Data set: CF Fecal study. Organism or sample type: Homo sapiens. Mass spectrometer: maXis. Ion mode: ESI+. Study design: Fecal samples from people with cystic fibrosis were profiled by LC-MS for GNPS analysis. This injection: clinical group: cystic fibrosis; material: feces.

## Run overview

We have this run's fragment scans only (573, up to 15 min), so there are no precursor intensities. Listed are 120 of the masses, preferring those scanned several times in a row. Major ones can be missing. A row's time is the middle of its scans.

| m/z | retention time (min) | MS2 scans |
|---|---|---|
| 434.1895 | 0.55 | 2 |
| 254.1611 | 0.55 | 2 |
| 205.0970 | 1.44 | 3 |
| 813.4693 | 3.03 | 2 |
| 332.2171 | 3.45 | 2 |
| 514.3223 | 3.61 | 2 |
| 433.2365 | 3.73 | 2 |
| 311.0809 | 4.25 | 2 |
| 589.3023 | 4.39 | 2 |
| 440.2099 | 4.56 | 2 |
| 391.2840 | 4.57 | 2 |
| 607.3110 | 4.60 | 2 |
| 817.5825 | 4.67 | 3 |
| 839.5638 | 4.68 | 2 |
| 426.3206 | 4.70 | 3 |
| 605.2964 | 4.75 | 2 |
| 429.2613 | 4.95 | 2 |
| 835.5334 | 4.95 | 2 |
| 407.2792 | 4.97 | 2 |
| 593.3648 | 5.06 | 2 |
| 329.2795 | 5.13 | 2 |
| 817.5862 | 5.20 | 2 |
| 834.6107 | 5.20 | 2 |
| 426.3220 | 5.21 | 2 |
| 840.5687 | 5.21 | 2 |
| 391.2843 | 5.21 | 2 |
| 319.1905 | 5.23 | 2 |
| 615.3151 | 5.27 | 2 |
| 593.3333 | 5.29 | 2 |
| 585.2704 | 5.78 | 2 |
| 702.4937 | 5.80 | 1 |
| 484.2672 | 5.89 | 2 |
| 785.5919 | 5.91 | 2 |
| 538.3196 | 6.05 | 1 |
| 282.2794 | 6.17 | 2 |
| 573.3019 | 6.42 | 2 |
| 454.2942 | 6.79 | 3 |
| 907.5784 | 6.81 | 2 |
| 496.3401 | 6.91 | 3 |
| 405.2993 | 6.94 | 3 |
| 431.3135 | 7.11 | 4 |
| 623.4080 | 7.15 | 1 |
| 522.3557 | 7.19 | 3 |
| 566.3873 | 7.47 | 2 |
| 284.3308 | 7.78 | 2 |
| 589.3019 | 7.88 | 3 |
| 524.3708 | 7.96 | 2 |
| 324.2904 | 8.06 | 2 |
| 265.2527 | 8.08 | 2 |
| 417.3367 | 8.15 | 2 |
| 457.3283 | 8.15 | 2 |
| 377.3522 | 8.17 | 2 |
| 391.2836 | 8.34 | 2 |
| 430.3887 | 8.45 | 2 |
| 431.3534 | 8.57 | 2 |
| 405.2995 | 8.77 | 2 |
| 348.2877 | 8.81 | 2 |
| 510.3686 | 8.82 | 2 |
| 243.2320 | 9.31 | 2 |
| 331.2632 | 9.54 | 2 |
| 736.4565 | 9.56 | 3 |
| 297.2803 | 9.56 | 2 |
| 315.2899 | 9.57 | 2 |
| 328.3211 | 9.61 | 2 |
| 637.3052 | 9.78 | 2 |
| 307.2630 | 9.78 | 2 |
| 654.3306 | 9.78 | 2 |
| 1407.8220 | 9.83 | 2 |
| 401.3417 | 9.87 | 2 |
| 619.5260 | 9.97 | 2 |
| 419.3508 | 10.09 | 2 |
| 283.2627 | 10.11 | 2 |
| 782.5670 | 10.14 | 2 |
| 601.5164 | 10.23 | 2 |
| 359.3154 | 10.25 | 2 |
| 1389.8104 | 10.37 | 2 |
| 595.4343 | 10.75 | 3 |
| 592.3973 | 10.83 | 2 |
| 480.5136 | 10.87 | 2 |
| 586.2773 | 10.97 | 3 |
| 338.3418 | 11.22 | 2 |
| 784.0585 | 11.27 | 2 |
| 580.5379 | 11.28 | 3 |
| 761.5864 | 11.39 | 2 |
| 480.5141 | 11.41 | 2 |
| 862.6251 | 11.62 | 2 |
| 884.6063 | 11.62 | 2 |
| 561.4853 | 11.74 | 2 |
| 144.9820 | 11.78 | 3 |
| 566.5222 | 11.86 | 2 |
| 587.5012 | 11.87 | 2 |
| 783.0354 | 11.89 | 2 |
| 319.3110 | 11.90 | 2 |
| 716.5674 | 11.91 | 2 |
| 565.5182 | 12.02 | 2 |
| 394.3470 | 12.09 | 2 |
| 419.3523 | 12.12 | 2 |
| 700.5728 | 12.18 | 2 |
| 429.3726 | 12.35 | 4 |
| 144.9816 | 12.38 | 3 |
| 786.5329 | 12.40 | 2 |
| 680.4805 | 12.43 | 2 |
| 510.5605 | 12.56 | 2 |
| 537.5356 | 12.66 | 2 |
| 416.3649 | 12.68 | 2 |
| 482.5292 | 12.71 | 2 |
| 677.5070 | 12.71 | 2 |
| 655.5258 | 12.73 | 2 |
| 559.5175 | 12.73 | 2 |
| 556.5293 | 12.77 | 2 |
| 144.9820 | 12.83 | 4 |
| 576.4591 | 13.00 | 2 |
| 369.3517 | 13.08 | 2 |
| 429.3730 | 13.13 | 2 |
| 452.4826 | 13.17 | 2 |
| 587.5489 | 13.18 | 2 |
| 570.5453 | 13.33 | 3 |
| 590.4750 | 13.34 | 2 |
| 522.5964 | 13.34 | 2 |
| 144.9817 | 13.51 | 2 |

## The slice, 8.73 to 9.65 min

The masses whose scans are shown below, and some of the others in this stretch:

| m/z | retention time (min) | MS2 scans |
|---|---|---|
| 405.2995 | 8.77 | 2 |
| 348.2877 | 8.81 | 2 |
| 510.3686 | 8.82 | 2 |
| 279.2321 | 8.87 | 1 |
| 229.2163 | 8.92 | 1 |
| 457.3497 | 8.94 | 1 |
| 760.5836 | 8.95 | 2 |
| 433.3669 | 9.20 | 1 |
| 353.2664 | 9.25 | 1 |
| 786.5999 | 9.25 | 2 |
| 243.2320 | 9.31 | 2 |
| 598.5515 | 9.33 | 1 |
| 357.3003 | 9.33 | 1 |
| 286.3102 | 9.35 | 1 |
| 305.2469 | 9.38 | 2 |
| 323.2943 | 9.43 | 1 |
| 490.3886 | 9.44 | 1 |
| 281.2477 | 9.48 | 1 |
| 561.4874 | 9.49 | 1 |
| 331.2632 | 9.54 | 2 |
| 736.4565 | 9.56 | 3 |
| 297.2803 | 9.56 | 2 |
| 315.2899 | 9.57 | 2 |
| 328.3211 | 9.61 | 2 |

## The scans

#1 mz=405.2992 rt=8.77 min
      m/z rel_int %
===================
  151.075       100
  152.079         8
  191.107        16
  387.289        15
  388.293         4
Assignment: Composition C25H41O4+; not identified further. Estimated probability 1.00.
Peaks: 387.289 C25H39O3+; 191.107 C12H15O2+; 151.075 C9H11O2+

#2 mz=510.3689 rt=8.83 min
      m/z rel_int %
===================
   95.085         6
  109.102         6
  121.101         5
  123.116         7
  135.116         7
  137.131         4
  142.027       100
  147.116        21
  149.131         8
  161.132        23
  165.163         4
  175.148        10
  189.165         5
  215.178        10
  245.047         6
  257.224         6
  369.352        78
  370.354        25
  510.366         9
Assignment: [M+H]+ of C29H52NO4P; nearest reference C(C)(C)CCCC(C)C1CCC2C3CC=C4CC(OP(=O)(O)OCCN)CCC4(C)C3CCC12C, or a close isomer.
Peaks: 510.366 C29H53NO4P+ (precursor); 369.352 C27H45+; 215.178 C16H23+; 175.148 C13H19+; 165.163 C12H21+; 161.132 C12H17+; 147.116 C11H15+; 142.027 C2H9NO4P+; 135.116 C10H15+; 123.116 C9H15+; 121.101 C9H13+; 109.102 C8H13+; 95.085 C7H11+

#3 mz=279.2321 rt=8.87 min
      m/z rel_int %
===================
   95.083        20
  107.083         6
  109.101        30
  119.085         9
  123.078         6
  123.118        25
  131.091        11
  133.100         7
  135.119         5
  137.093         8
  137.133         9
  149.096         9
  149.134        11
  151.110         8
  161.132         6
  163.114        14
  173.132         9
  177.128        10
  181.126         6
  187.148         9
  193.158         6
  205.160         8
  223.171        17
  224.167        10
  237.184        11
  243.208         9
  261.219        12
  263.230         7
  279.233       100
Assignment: Composition C18H31O2+; not identified further. This scan alone may not settle the call.

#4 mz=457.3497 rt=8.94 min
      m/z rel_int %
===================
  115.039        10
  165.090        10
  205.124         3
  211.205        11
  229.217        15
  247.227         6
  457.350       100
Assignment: Low-mass fragments fit 115.039 C5H7O3+. Tentative formulas, best first: C24H50NaO6+ 0.10. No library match.

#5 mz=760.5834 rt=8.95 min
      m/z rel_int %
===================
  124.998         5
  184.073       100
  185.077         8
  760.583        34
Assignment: [M+H]+ of PC 34:1, C42H82NO8P (rule-based lipid annotation).
Peaks: 760.583 C42H83NO8P+ (precursor); 184.073 C5H15NO4P+

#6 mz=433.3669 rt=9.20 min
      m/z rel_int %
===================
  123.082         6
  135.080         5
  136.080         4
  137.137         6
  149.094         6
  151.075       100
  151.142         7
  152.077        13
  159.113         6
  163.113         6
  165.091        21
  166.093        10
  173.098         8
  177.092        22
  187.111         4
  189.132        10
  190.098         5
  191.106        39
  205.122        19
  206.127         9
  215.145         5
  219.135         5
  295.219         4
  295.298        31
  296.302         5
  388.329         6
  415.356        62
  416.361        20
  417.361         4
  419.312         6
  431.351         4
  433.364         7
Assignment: Precursor loses H2O to 415.356. Tentative formulas, best first: C28H49O3+ 0.92. If C28H49O3+: peaks explained: 415.356 C28H47O2+, 295.298 C20H39O+, 205.122 C13H17O2+, 191.106 C12H15O2+, 187.111 C13H15O+, 165.091 C10H13O2+, 151.075 C9H11O2+, 135.080 C9H11O+. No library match.

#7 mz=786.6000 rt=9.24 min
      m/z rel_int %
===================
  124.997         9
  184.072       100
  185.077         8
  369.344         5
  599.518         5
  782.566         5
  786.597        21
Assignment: [M+H]+ of PC 36:2, C44H84NO8P (rule-based lipid annotation). Only the total of carbons and double bonds is known.
Peaks: 786.597 C44H85NO8P+ (precursor); 599.518 C36H72O4P+; 184.072 C5H15NO4P+

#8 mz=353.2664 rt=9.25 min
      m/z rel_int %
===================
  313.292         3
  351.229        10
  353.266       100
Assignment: Composition C19H38NaO4+; not identified further. Another ion of the same compound would help confirm this.

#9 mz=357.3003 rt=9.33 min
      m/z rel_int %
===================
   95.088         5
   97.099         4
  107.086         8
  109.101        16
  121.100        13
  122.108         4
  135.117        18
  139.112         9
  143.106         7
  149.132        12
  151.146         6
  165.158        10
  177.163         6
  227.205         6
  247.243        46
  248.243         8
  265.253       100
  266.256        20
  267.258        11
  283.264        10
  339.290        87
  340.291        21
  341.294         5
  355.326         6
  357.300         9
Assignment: [M+H]+ of C21H40O4. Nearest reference: MG 18:1; the fit is partial.
Peaks: 357.300 C21H41O4+ (precursor); 339.290 C21H39O3+; 283.264 C18H35O2+; 265.253 C18H33O+; 247.243 C18H31+; 177.163 C13H21+; 149.132 C11H17+; 143.106 C8H15O2+; 139.112 C9H15O+; 135.117 C10H15+; 121.100 C9H13+; 109.101 C8H13+; 107.086 C8H11+

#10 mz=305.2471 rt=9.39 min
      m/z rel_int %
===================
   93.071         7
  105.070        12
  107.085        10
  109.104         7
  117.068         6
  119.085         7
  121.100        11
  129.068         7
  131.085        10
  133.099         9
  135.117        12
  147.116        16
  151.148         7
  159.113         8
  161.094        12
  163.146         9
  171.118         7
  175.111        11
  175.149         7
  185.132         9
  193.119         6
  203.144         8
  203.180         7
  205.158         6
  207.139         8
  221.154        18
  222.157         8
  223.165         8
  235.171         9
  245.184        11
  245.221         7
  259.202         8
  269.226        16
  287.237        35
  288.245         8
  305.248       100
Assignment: Composition C20H33O2+; not identified further.

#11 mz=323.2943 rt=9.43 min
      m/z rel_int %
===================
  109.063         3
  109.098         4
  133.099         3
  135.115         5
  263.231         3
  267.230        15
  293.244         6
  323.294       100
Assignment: Ion formula probably C21H39O2+. This scan alone may not settle the call.

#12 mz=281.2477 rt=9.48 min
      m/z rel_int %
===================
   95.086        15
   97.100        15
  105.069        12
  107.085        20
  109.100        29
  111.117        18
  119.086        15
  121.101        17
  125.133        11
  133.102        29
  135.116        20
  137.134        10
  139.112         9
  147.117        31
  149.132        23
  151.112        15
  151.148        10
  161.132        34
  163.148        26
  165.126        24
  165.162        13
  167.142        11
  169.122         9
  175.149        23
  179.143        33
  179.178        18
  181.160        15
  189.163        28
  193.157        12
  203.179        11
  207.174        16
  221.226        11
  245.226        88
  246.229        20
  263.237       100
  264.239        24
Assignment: Likely formula C18H32O2 ([M+H]+, ion C18H33O2+). Estimated probability 0.81.
Peaks: 263.237 C18H31O+; 245.226 C18H29+; 221.226 C16H29+; 207.174 C14H23O+; 203.179 C15H23+; 179.178 C13H23+; 179.143 C12H19O+; 169.122 C10H17O2+; 167.142 C11H19O+; 165.126 C11H17O+; 163.148 C12H19+; 151.148 C11H19+; 151.112 C10H15O+; 149.132 C11H17+; 147.117 C11H15+; 139.112 C9H15O+; 135.116 C10H15+; 133.102 C10H13+; 125.133 C9H17+; 121.101 C9H13+; 119.086 C9H11+; 111.117 C8H15+; 109.100 C8H13+; 107.085 C8H11+; 105.069 C8H9+; 97.100 C7H13+; 95.086 C7H11+

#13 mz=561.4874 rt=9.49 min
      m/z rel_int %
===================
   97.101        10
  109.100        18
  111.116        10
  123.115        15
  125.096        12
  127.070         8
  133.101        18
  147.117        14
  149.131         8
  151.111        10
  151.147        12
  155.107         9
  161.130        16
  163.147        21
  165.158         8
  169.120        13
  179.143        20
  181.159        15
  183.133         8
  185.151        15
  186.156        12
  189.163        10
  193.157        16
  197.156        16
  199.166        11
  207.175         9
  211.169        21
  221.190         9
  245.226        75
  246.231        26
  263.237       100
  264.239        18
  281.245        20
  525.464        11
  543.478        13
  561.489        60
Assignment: Appears at about the same time as scan 12, and together they fit one molecule, C18H32O2, as [M+H]+ there and [2M+H]+ here. That would make the ion C36H65O4+.
Peaks: 561.489 C36H65O4+ (precursor); 543.478 C36H63O3+; 525.464 C36H61O2+; 263.237 C18H31O+; 245.226 C18H29+; 221.190 C15H25O+; 211.169 C13H23O2+; 189.163 C14H21+; 181.159 C12H21O+; 179.143 C12H19O+; 163.147 C12H19+; 155.107 C9H15O2+; 151.147 C11H19+; 151.111 C10H15O+; 149.131 C11H17+; 147.117 C11H15+; 133.101 C10H13+; 125.096 C8H13O+; 111.116 C8H15+; 109.100 C8H13+; 97.101 C7H13+

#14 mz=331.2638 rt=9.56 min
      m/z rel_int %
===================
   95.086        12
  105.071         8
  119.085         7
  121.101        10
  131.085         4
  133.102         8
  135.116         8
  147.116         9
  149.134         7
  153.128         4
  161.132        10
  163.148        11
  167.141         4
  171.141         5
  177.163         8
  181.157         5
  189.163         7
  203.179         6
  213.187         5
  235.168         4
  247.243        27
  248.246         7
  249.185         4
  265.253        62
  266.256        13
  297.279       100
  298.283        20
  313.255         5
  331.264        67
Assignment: Composition C22H35O2+; not identified further. This scan alone may not settle the call.

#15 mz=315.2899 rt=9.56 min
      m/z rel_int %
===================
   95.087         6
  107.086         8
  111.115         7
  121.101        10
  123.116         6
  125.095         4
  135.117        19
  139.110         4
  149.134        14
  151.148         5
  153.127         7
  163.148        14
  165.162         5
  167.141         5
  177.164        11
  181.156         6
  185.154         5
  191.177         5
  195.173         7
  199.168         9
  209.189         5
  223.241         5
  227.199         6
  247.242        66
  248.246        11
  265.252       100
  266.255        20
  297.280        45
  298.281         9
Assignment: Likely formula C19H38O3 ([M+H]+, ion C19H39O3+). Estimated probability 0.99.
Peaks: 297.280 C19H37O2+; 265.252 C18H33O+; 247.242 C18H31+; 227.199 C14H27O2+; 223.241 C16H31+; 199.168 C12H23O2+; 185.154 C11H21O2+; 163.148 C12H19+; 153.127 C10H17O+; 151.148 C11H19+; 135.117 C10H15+; 125.095 C8H13O+; 123.116 C9H15+; 121.101 C9H13+; 107.086 C8H11+
Chance of each structure for C19H38O3 [M+H]+: methyl 10-hydroxyoctadecanoate, CCCCCCCCC(O)CCCCCCCCC(=O)OC (15%); methyl 11-hydroxyoctadecanoate, CCCCCCCC(O)CCCCCCCCCC(=O)OC (11%); Methyl 12-hydroxyoctadecanoate, CCCCCCC(O)CCCCCCCCCCC(=O)OC (9%); methyl 13-hydroxyoctadecanoate, CCCCCC(O)CCCCCCCCCCCC(=O)OC (9%); methyl (9R)-9-hydroxyoctadecanoate, CCCCCCCCCC(O)CCCCCCCC(=O)OC (9%); not listed (47%)

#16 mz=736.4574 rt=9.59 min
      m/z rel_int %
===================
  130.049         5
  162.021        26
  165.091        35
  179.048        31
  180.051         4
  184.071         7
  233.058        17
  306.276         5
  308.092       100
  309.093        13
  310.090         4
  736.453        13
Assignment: Composition C39H66N3O8S+; not identified further. Estimated probability 0.90.
Peaks: 736.453 C39H66N3O8S+ (precursor); 184.071 C7H10N3O3+; 165.091 C10H13O2+; 130.049 C5H8NO3+

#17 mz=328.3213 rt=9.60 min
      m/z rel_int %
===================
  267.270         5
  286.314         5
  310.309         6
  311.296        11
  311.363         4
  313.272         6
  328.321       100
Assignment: Composition C20H42NO2+; not identified further.

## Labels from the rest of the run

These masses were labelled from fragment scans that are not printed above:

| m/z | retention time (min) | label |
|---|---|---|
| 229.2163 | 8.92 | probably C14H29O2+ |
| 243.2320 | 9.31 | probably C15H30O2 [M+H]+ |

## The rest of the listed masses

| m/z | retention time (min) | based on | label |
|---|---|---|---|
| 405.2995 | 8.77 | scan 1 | C25H41O4+ |
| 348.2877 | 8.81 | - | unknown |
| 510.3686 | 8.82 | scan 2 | tentatively CC(C)CCCC(C)C1CCC2C3CC=C4CC(OP(=O)(O)OCCN)CCC4(C)C3CCC12C or an isomer, C29H52NO4P [M+H]+ |
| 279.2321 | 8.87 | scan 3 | probably C18H31O2+ |
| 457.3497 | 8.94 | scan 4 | unknown |
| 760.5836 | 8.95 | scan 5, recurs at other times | PC 34:1, C42H82NO8P [M+H]+ (perhaps background, or a peak's tail) |
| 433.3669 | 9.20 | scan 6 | unknown |
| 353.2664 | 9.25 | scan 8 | probably C19H38NaO4+ |
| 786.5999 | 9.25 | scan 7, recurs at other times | PC 36:2, C44H84NO8P [M+H]+ (perhaps background, or a peak's tail) |
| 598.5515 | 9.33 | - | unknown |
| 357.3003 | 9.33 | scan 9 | tentatively MG 18:1 or an isomer, C21H40O4 [M+H]+ |
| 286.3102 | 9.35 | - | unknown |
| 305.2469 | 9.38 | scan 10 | probably C20H33O2+ |
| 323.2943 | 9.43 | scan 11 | tentatively C21H39O2+ |
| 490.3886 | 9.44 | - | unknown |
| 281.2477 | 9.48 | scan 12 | probably C18H32O2 [M+H]+ |
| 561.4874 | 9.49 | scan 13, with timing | probably [2M+H]+ of the molecule that gives 281.2477 (C18H32O2) |
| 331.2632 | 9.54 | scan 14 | probably C22H35O2+ |
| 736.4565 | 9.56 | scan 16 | C39H66N3O8S+ |
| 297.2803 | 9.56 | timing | probably [M+H-H2O]+ of the molecule that gives 315.2899 (C19H38O3) |
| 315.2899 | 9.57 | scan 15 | probably C19H38O3 [M+H]+ |
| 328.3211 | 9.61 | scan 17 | probably C20H42NO2+ |

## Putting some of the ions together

- At 9.48 min, 2 masses probably come from one molecule, C18H32O2: 281.2477 [M+H]+ and 561.4874 [2M+H]+.
- At 9.57 min, 2 masses probably come from one molecule, C19H38O3: 315.2899 [M+H]+ and 297.2803 [M+H-H2O]+.